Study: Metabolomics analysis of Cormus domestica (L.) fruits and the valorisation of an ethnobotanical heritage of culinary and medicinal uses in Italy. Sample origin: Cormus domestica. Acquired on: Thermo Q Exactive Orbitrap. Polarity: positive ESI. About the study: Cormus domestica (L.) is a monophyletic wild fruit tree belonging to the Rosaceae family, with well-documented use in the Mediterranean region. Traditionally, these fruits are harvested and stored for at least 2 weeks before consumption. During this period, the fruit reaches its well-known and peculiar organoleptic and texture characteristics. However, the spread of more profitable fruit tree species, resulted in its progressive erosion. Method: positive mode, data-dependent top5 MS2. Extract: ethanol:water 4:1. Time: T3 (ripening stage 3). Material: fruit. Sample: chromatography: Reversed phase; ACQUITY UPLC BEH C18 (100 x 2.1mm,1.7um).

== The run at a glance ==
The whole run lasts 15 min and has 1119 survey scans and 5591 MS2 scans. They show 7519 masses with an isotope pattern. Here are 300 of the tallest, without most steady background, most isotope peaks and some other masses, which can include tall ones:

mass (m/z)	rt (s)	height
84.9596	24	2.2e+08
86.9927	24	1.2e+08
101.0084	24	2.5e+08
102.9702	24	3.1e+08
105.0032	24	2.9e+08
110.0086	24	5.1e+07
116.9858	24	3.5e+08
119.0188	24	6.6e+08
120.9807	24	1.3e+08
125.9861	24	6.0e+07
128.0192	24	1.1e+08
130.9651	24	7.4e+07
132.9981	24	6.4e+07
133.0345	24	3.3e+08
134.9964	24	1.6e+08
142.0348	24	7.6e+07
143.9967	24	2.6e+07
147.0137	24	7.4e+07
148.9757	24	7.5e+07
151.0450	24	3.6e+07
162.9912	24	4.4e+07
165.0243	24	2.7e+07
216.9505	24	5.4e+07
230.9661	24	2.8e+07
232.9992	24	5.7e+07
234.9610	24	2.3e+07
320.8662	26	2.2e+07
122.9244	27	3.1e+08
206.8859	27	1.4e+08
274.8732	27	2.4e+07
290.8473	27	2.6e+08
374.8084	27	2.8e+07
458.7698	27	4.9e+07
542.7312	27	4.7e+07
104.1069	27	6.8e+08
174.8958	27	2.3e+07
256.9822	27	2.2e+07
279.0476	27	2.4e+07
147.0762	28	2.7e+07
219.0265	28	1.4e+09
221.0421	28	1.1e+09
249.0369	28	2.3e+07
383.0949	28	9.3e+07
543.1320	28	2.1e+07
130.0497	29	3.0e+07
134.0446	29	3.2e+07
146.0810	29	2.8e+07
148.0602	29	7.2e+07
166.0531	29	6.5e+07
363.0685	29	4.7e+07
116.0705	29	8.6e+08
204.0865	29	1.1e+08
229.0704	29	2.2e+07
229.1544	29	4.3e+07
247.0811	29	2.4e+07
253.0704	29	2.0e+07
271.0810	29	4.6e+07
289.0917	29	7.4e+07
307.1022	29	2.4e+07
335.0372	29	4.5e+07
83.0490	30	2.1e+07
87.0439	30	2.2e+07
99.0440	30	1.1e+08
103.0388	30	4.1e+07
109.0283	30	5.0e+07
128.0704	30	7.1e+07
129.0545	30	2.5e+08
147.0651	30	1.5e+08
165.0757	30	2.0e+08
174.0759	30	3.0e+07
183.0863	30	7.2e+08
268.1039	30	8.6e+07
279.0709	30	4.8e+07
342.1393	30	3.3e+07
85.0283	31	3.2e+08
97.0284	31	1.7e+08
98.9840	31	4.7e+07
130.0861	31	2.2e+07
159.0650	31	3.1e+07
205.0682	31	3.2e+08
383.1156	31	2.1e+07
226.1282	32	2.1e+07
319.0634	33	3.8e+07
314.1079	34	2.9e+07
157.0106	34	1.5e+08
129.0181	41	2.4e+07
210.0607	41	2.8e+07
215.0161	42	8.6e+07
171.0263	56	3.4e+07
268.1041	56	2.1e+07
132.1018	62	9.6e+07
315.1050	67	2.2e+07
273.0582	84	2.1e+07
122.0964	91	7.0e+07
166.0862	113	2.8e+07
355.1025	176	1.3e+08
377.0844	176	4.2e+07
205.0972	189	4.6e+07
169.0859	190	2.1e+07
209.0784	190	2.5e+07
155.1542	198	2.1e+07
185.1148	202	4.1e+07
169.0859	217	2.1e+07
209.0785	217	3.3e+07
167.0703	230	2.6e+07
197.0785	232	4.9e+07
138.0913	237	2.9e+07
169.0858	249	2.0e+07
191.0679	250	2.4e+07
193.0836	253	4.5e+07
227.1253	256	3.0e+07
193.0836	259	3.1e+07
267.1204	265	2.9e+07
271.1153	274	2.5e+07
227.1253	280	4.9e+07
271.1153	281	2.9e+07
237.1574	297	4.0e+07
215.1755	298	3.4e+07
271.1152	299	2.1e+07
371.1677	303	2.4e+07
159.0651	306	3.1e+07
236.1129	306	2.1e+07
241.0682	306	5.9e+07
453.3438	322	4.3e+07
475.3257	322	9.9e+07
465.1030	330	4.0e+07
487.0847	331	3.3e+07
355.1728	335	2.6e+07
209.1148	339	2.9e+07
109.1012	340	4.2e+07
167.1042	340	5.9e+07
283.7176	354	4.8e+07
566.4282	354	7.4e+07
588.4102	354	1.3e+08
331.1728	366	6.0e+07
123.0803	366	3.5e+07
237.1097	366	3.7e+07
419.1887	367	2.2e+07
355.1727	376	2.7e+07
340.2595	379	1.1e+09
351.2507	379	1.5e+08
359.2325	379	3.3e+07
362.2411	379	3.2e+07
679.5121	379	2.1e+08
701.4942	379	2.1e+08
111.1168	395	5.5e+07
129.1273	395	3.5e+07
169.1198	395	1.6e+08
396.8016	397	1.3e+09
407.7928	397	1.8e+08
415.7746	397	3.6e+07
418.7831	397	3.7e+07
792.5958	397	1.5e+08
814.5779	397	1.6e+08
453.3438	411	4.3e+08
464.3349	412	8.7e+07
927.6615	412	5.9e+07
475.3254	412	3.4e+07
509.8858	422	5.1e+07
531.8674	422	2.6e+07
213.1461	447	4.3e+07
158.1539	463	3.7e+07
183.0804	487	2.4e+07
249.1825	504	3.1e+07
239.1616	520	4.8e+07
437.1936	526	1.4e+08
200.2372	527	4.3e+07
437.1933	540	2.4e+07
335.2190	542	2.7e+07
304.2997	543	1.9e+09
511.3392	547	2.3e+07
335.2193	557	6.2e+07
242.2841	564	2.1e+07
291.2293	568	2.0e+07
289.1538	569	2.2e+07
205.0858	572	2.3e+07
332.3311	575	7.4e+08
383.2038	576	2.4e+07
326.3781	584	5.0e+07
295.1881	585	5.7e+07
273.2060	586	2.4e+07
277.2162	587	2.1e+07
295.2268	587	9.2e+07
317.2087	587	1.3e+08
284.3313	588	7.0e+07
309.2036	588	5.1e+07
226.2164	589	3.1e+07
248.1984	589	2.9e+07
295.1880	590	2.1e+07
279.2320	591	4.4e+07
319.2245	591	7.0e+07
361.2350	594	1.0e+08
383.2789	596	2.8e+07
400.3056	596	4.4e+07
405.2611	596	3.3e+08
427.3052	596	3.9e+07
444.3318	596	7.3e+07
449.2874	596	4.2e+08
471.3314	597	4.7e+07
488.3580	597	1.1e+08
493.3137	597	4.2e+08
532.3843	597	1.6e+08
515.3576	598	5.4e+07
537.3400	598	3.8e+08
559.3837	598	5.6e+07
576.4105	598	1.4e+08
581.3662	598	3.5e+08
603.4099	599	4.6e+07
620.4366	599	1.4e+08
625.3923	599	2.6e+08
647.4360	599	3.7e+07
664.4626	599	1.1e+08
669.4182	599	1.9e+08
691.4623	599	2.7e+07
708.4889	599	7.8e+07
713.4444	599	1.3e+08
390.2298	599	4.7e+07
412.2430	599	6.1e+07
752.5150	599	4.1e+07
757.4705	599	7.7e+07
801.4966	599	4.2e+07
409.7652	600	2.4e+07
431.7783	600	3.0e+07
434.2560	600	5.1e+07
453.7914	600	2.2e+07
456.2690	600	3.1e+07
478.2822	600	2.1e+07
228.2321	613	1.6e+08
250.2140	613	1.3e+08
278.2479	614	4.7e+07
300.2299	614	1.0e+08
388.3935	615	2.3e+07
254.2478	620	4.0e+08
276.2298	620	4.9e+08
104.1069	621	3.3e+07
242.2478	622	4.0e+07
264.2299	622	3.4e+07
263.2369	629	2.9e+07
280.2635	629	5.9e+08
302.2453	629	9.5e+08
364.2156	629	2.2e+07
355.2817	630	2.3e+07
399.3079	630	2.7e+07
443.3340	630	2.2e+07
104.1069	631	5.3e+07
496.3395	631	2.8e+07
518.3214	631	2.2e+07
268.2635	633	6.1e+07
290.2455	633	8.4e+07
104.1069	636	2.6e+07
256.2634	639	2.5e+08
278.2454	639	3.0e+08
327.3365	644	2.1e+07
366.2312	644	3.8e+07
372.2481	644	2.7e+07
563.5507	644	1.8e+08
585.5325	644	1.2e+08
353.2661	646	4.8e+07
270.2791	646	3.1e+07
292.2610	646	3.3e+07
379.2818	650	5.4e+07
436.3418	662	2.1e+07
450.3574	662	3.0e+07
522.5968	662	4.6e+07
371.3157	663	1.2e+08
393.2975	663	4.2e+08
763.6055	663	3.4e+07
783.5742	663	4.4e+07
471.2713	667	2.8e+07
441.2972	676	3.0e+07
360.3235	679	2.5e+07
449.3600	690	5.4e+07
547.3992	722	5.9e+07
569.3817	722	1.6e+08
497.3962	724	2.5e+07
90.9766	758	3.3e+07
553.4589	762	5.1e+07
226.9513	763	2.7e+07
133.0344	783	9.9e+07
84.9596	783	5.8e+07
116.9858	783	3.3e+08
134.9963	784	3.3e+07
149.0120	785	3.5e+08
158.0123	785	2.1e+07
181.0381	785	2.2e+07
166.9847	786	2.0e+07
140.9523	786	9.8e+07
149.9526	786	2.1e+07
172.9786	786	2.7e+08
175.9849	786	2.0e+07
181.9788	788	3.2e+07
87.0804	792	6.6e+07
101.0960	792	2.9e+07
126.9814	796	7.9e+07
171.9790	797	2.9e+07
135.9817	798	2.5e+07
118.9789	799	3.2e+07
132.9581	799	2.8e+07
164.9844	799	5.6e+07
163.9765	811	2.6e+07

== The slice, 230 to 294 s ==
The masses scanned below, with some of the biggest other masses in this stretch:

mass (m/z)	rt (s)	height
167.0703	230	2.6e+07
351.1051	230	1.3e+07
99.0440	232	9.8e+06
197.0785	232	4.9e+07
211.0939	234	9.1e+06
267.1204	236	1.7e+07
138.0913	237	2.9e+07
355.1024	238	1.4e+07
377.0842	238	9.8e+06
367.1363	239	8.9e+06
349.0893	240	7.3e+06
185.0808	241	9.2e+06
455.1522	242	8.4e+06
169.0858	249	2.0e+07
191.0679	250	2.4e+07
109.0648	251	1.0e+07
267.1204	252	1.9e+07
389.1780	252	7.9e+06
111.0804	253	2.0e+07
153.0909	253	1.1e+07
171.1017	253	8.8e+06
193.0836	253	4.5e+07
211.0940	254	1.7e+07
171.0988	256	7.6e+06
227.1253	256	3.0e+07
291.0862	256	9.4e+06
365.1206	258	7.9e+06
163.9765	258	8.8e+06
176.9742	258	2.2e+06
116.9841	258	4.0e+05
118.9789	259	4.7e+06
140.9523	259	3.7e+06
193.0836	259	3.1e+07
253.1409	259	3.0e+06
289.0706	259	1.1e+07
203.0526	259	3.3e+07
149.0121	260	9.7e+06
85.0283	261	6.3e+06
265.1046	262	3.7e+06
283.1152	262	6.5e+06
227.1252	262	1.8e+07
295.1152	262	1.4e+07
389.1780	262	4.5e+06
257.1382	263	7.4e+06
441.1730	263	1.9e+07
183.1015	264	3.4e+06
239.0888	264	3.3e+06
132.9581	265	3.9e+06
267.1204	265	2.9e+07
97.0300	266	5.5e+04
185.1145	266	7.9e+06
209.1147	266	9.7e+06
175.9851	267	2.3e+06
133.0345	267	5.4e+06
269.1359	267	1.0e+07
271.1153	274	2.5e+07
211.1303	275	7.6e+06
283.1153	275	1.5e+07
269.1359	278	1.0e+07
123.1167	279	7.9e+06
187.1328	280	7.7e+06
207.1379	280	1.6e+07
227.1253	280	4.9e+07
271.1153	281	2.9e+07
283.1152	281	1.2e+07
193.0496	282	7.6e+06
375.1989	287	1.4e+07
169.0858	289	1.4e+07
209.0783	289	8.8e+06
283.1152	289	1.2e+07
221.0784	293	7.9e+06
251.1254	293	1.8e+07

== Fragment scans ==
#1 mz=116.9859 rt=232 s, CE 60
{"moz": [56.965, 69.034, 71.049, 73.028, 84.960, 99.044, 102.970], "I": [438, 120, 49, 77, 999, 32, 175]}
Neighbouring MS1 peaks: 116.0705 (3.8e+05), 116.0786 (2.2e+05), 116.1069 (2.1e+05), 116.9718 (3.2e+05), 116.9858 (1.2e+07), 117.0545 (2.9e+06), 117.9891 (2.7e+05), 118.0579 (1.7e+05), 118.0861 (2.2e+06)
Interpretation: Likely inorganic or metal-containing ion.

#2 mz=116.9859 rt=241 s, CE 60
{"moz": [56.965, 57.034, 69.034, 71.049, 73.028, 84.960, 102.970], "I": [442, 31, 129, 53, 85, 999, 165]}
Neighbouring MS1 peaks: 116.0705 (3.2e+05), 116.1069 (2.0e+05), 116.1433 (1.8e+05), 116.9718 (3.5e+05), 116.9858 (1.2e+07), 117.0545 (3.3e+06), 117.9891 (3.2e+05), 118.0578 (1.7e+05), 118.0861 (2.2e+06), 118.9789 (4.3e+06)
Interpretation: Likely inorganic or metal-containing ion.

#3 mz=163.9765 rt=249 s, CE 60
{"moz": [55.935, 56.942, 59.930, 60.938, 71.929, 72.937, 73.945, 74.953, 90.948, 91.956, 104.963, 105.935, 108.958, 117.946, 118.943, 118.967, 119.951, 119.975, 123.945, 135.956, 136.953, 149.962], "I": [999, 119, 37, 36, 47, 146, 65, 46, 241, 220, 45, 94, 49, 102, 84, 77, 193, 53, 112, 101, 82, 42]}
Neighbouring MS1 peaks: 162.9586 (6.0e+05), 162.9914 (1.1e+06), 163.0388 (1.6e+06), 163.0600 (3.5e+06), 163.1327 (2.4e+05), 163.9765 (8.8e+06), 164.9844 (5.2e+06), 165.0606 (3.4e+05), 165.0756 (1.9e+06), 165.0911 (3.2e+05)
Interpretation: Likely inorganic or metal-containing ion.

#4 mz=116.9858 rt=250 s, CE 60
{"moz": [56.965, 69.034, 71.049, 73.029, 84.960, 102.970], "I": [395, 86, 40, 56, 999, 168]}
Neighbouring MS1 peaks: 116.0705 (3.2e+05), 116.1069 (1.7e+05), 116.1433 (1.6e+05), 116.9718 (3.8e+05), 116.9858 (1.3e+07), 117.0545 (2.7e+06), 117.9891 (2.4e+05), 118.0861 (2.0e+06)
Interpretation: Likely inorganic or metal-containing ion.

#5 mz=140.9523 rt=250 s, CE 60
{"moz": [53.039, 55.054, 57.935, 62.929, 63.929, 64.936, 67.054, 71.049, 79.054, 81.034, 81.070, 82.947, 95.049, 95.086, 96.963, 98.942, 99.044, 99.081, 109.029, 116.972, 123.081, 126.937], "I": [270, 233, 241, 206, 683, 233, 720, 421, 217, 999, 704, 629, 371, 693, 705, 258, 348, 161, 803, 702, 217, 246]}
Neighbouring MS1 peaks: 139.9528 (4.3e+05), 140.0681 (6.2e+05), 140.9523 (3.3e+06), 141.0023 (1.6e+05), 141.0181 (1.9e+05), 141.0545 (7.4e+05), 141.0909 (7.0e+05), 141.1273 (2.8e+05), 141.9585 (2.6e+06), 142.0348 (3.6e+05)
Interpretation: Losses from the precursor: C2H2O to 98.942, CO2 to 96.963.

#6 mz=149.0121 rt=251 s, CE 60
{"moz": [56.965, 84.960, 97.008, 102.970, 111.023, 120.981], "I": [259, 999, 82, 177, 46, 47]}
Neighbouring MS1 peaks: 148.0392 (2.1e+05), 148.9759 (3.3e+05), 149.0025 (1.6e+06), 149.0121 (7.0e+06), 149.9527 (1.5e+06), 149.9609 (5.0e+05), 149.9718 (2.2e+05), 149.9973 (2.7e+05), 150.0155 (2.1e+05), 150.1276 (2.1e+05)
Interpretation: Likely calcium adduct ion: CaC3H9O4+.

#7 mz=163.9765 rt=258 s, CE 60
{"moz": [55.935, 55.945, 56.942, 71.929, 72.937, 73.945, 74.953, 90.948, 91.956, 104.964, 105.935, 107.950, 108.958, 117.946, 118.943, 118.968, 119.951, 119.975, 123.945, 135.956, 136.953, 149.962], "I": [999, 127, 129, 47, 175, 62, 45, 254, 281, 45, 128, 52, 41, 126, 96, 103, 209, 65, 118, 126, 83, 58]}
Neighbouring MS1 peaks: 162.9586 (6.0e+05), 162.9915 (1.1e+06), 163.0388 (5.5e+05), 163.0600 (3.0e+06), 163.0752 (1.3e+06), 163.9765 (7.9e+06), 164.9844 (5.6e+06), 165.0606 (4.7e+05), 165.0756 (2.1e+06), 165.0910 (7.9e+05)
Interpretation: Likely inorganic or metal-containing ion.

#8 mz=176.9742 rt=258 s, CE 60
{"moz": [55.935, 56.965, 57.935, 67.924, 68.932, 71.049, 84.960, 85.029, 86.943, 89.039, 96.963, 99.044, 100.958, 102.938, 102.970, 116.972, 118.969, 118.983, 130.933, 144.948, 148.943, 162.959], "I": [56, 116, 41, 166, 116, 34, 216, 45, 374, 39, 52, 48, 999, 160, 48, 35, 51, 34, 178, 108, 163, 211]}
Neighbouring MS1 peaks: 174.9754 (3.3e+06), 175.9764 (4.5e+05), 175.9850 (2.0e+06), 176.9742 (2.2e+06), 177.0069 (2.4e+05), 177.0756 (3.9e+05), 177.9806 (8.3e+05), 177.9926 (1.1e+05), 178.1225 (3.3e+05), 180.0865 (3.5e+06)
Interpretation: Likely inorganic or metal-containing ion.

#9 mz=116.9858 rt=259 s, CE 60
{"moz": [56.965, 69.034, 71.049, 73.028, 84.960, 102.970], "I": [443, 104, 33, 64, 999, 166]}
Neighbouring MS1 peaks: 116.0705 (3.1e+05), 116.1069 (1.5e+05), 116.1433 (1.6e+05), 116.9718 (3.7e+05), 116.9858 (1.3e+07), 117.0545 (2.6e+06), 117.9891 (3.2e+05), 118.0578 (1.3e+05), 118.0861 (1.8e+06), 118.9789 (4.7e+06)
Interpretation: Likely inorganic or metal-containing ion.

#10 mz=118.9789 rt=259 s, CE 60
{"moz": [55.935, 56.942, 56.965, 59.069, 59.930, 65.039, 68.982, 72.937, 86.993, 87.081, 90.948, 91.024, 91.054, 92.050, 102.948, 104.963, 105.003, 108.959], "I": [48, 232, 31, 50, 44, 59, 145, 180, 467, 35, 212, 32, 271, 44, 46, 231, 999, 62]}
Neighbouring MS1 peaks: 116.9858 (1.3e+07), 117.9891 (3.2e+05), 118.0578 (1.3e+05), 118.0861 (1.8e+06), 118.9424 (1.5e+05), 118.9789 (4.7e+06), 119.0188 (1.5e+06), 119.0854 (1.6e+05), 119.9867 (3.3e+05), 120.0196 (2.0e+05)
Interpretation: Likely iron adduct ion: FeC2H7O2+.

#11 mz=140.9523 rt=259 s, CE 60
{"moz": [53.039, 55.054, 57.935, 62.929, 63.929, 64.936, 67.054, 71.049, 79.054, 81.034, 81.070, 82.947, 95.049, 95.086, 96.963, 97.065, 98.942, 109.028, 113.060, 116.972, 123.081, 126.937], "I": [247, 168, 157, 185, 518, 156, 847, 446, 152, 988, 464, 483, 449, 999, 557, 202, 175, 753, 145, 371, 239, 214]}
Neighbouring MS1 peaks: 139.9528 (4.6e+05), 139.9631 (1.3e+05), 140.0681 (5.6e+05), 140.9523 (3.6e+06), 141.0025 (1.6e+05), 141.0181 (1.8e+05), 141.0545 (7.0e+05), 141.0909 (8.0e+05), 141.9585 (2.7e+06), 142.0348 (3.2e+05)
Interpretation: Losses from the precursor: C2H2O to 98.942, CO2 to 96.963.

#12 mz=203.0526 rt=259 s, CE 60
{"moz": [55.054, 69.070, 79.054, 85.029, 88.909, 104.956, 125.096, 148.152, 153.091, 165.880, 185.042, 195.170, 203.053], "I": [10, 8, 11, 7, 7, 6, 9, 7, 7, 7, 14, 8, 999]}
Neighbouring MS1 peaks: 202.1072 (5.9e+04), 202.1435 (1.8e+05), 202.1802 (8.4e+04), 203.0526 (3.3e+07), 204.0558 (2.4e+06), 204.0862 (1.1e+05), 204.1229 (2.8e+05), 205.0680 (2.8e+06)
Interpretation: Best ion formula, uncertain: C6H12NaO6+. This scan alone may not settle the call.

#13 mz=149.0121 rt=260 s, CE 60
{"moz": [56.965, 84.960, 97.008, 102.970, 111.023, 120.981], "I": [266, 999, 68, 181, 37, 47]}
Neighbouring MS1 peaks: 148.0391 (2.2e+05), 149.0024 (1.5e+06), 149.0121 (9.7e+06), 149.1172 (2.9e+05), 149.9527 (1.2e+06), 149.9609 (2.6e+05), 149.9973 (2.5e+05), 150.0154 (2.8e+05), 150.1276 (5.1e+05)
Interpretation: Likely calcium adduct ion: CaC3H9O4+.

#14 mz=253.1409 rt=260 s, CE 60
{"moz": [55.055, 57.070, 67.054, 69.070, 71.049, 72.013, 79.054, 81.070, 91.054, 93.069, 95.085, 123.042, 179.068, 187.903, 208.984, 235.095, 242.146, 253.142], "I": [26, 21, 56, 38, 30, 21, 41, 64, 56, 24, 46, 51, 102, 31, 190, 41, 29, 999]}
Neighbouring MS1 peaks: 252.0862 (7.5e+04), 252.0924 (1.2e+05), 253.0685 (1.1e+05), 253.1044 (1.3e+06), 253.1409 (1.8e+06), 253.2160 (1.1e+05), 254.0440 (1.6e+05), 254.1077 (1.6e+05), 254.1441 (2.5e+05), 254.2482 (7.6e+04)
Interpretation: Best ion formula, uncertain: C12H22NaO4+. The call may need more than this one scan.
Assigned peaks: 55.055 C4H7+; 57.070 C4H9+; 67.054 C5H7+; 69.070 C5H9+; 71.049 C4H7O+; 79.054 C6H7+; 81.070 C6H9+; 91.054 C7H7+; 93.069 C7H9+; 95.085 C7H11+; 123.042 C5H8NaO2+; 179.068 C8H12NaO3+ (loss of C4H10O); 253.142 C12H22NaO4+ precursor
Ranked candidates for C12H22O4 [M+Na]+: 0.11 Dodecanedioic acid, O=C(O)CCCCCCCCCCC(=O)O; 0.89 not listed

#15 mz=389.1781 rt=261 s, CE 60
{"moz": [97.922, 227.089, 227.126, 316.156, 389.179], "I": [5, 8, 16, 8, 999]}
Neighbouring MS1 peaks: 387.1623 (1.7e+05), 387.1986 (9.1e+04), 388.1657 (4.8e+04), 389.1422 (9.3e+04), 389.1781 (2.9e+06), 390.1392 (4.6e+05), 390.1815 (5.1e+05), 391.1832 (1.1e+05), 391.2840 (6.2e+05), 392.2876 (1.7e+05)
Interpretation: Best ion formula, uncertain: C16H30NaO9+.
Assigned peaks: 227.089 C9H16NaO5+; 227.126 C10H20NaO4+; 389.179 C16H30NaO9+ precursor

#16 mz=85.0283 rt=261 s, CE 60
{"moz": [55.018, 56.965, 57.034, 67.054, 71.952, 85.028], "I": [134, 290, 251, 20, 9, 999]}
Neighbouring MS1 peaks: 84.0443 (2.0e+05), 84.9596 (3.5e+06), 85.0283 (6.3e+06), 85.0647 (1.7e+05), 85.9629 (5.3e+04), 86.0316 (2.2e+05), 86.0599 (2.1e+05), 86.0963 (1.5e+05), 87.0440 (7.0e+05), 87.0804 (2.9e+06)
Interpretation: Ion C4H5O2+, likely [M+H]+ of C4H4O2; structure open.
Assigned peaks: 55.018 C3H3O+ (loss of CH2O); 57.034 C3H5O+ (loss of CO); 85.028 C4H5O2+ precursor

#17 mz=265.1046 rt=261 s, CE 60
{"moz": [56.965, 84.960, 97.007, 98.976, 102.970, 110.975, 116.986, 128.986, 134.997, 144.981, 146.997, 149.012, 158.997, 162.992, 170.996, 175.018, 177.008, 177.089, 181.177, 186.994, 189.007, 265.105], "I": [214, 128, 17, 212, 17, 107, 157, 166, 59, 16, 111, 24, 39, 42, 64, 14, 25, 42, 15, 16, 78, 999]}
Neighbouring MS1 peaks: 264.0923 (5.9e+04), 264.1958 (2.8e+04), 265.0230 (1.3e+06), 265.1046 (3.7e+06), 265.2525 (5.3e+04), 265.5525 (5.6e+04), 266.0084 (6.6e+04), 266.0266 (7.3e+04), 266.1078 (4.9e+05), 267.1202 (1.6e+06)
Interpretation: Best ion formula, uncertain: C12H18NaO5+. This ion alone may not settle the call. Some main peaks are unassigned, so the spectrum may be mixed.

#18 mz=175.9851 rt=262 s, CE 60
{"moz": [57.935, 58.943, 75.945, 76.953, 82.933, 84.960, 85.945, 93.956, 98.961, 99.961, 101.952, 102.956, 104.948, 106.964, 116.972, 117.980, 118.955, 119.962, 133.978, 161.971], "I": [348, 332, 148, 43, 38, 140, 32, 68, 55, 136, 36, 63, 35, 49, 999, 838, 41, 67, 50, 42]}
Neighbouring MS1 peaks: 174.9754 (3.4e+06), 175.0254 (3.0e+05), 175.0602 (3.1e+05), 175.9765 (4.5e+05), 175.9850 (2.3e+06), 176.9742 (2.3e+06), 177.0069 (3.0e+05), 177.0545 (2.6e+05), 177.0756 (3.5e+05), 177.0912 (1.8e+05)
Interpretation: Likely inorganic or metal-containing ion.

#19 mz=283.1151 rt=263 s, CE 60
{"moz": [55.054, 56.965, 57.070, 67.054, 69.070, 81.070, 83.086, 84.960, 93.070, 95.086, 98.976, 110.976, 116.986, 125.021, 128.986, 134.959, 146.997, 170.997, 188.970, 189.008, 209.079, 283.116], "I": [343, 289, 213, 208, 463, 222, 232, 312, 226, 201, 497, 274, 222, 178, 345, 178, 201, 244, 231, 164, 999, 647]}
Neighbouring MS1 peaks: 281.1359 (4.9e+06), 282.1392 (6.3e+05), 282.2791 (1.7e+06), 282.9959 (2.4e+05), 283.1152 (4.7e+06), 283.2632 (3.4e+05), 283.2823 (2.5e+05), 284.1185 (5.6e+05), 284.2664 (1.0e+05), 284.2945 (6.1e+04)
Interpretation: Ion C12H20NaO6+, likely [M+Na]+ of C12H20O6; structure open.
Assigned peaks: 55.054 C4H7+; 57.070 C4H9+; 67.054 C5H7+; 69.070 C5H9+; 81.070 C6H9+; 83.086 C6H11+; 93.070 C7H9+; 95.086 C7H11+; 125.021 C4H6NaO3+; 209.079 C9H14NaO4+ (loss of C3H6O2); 283.116 C12H20NaO6+ precursor

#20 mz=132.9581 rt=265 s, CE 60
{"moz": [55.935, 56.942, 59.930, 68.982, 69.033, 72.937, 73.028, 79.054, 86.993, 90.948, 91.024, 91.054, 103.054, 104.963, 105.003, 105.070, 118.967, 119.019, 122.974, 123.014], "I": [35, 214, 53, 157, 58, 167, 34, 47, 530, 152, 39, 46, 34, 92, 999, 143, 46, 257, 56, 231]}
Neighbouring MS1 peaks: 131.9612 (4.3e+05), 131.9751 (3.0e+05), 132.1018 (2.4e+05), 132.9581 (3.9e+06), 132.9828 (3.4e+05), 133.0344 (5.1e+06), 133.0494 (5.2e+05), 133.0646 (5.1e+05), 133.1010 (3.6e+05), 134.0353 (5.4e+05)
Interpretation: Unassigned. The spectrum may be mixed.

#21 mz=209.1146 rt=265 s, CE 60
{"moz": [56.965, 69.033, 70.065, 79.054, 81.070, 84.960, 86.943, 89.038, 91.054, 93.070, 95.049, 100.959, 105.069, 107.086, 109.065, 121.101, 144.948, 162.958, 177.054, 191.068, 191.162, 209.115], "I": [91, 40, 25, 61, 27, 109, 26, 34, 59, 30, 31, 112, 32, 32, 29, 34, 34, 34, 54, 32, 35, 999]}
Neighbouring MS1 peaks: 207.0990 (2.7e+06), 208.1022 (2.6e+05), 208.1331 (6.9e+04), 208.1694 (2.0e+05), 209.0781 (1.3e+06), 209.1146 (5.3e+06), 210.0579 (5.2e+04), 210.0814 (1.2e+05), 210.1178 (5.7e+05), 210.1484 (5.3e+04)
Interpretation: Low-mass fragments fit 81.070 C6H9+, 70.065 C4H8N+, 69.033 C4H5O+. Possible markers: 70.065 (proline immonium).

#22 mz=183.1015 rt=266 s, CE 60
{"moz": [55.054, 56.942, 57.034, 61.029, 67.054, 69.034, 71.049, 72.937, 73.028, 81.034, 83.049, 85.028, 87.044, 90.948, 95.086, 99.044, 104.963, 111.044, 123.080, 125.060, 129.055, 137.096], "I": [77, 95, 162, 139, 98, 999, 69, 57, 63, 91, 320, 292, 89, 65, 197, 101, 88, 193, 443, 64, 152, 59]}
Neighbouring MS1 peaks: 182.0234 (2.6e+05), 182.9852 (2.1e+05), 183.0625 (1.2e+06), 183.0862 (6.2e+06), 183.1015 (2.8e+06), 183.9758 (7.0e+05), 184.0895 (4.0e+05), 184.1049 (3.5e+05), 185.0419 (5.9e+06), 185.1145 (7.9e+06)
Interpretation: Ion C10H15O3+, likely [M+H]+ of C10H14O3; structure open. The spectrum may be mixed.
Assigned peaks: 55.054 C4H7+; 57.034 C3H5O+; 61.029 C2H5O2+; 67.054 C5H7+; 69.034 C4H5O+; 71.049 C4H7O+; 73.028 C3H5O2+; 81.034 C5H5O+; 83.049 C5H7O+; 85.028 C4H5O2+ (loss of C6H10O); 87.044 C4H7O2+ (loss of C6H8O); 95.086 C7H11+ (loss of C3H4O3); 99.044 C5H7O2+ (loss of C5H8O); 111.044 C6H7O2+ (loss of C4H8O); 123.080 C8H11O+ (loss of C2H4O2); 125.060 C7H9O2+ (loss of C3H6O); 129.055 C6H9O3+ (loss of C4H6); 137.096 C9H13O+ (loss of CH2O2)

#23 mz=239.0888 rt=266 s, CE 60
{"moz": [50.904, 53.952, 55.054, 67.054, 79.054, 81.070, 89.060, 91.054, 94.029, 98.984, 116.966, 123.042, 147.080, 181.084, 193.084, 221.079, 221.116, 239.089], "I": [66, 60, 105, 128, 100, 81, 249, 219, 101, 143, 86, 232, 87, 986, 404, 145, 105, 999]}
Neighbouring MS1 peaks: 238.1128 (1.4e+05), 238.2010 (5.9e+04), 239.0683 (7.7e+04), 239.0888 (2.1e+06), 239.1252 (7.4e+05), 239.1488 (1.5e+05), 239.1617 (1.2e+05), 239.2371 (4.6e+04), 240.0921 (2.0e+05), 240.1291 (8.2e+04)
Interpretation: Best ion formula, uncertain: C10H16NaO5+.
Assigned peaks: 55.054 C4H7+; 67.054 C5H7+; 79.054 C6H7+; 81.070 C6H9+; 89.060 C4H9O2+; 91.054 C7H7+; 123.042 C5H8NaO2+; 147.080 C10H11O+; 181.084 C8H14NaO3+ (loss of C2H2O2); 193.084 C9H14NaO3+ (loss of CH2O2); 221.079 C10H14NaO4+ (loss of H2O); 239.089 C10H16NaO5+ precursor

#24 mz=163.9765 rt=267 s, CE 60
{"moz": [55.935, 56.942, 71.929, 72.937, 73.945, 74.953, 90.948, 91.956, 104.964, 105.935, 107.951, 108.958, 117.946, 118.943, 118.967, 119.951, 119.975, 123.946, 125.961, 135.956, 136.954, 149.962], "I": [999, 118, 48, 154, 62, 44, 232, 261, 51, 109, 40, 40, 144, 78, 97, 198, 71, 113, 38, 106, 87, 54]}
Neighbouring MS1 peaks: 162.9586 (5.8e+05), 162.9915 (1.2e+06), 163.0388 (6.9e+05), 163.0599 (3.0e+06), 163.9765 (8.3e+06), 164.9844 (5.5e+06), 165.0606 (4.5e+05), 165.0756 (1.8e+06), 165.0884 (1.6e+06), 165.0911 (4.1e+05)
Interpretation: Likely inorganic or metal-containing ion.

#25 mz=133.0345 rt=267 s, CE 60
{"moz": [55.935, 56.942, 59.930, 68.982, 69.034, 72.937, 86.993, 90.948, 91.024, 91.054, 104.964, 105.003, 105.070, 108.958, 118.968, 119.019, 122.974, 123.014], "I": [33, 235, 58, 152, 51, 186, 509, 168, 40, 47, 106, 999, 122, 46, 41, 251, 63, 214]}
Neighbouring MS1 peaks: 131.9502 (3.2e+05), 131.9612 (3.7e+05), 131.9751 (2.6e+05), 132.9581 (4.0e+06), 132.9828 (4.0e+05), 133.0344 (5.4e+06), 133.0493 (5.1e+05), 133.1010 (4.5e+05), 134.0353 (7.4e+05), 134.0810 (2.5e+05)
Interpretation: Likely magnesium adduct ion: MgC3H9O4+. The spectrum may be mixed.

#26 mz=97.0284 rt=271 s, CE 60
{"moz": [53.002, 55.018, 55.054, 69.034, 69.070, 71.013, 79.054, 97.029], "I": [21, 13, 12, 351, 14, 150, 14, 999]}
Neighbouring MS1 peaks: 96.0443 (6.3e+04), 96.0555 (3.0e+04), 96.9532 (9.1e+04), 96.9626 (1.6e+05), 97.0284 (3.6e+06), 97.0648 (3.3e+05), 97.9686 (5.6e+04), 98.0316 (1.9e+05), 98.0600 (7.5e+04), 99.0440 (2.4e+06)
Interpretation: The ion is C5H5O2+.
Assigned peaks: 53.002 C3HO+ (loss of C2H4O); 69.034 C4H5O+ (loss of CO); 71.013 C3H3O2+ (loss of C2H2); 97.029 C5H5O2+ precursor

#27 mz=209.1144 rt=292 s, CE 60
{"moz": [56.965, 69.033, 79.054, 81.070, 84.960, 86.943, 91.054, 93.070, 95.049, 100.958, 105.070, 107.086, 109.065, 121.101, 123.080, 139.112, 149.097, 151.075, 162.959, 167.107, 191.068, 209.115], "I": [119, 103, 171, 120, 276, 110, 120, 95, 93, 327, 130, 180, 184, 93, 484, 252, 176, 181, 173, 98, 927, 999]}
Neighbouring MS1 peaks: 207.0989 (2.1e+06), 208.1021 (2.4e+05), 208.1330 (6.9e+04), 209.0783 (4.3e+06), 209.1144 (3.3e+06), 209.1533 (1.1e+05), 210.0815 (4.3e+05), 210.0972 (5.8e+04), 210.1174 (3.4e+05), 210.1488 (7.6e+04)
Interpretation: Best ion formula, uncertain: C10H18NaO3+. This scan alone may not settle the call. The spectrum may be mixed.

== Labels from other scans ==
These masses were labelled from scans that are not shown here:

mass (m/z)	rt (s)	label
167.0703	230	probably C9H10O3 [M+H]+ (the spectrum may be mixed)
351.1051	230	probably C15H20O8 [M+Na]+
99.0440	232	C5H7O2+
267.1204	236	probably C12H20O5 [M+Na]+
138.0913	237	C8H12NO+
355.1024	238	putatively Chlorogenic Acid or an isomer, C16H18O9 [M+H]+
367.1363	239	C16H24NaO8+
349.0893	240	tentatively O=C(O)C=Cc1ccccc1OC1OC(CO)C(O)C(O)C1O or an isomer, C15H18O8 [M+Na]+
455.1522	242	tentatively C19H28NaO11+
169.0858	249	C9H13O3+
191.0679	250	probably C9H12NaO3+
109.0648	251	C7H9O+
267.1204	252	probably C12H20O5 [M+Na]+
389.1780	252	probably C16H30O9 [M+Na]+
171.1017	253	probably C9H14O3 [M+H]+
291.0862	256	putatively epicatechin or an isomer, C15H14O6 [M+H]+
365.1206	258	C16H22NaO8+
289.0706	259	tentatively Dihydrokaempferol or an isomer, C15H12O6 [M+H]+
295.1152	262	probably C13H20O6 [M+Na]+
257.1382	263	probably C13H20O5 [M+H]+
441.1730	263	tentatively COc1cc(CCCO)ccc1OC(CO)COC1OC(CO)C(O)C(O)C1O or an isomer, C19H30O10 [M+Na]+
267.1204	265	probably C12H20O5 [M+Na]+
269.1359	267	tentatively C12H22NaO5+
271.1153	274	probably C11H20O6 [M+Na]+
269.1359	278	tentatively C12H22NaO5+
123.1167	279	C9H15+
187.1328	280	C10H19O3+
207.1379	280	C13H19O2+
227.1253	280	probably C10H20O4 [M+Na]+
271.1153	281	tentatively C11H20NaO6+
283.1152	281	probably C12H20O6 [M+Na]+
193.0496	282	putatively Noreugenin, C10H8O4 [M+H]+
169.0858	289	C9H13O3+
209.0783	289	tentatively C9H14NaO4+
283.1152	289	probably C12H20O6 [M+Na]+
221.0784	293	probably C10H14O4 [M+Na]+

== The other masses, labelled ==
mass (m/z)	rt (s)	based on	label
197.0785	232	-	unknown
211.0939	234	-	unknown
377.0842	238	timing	probably [M+Na]+ of the molecule that gives 355.1024 (putatively Chlorogenic Acid or an isomer)
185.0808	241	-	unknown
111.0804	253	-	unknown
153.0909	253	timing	probably [M+H-H2O]+ of the molecule that gives 171.1017 (C9H14O3)
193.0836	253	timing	probably [M+Na]+ of the molecule that gives 171.1017 (C9H14O3)
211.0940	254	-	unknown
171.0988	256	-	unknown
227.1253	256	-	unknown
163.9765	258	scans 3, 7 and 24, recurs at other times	probably an inorganic or metal-containing ion (perhaps background, or a peak's tail)
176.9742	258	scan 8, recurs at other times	probably an inorganic or metal-containing ion (perhaps background, or a peak's tail)
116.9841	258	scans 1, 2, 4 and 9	probably an inorganic or metal-containing ion
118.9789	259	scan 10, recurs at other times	probably an iron adduct ion (perhaps background, or a peak's tail)
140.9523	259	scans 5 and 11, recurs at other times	unknown (perhaps background, or a peak's tail)
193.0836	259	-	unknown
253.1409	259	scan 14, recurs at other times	tentatively C12H22NaO4+ (perhaps background, or a peak's tail)
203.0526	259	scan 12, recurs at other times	tentatively C6H12NaO6+ (perhaps background, or a peak's tail)
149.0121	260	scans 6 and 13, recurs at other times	probably a calcium adduct ion (perhaps background, or a peak's tail)
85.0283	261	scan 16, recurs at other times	probably C4H4O2 [M+H]+ (perhaps background, or a peak's tail)
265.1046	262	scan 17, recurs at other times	tentatively C12H18NaO5+ (the spectrum may be mixed) (perhaps background, or a peak's tail)
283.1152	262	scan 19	probably C12H20O6 [M+Na]+
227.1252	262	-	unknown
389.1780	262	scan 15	tentatively C16H30NaO9+
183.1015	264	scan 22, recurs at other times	probably C10H14O3 [M+H]+ (the spectrum may be mixed) (perhaps background, or a peak's tail)
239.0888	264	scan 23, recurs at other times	tentatively C10H16NaO5+ (perhaps background, or a peak's tail)
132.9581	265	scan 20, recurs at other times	unknown (perhaps background, or a peak's tail)
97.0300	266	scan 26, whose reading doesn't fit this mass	unknown
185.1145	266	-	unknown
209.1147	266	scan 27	tentatively C10H18NaO3+ (the spectrum may be mixed)
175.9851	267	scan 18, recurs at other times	probably an inorganic or metal-containing ion (perhaps background, or a peak's tail)
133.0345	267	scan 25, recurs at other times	probably a magnesium adduct ion (perhaps background, or a peak's tail)
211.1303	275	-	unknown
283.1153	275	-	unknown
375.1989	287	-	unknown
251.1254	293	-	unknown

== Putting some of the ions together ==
- At 238 s, 2 masses probably come from one molecule, putatively Chlorogenic Acid or an isomer (C16H18O9): 355.1024 [M+H]+ and 377.0842 [M+Na]+.
- At 253 s, 3 masses probably come from one molecule, C9H14O3: 171.1017 [M+H]+, 193.0836 [M+Na]+ and 153.0909 [M+H-H2O]+.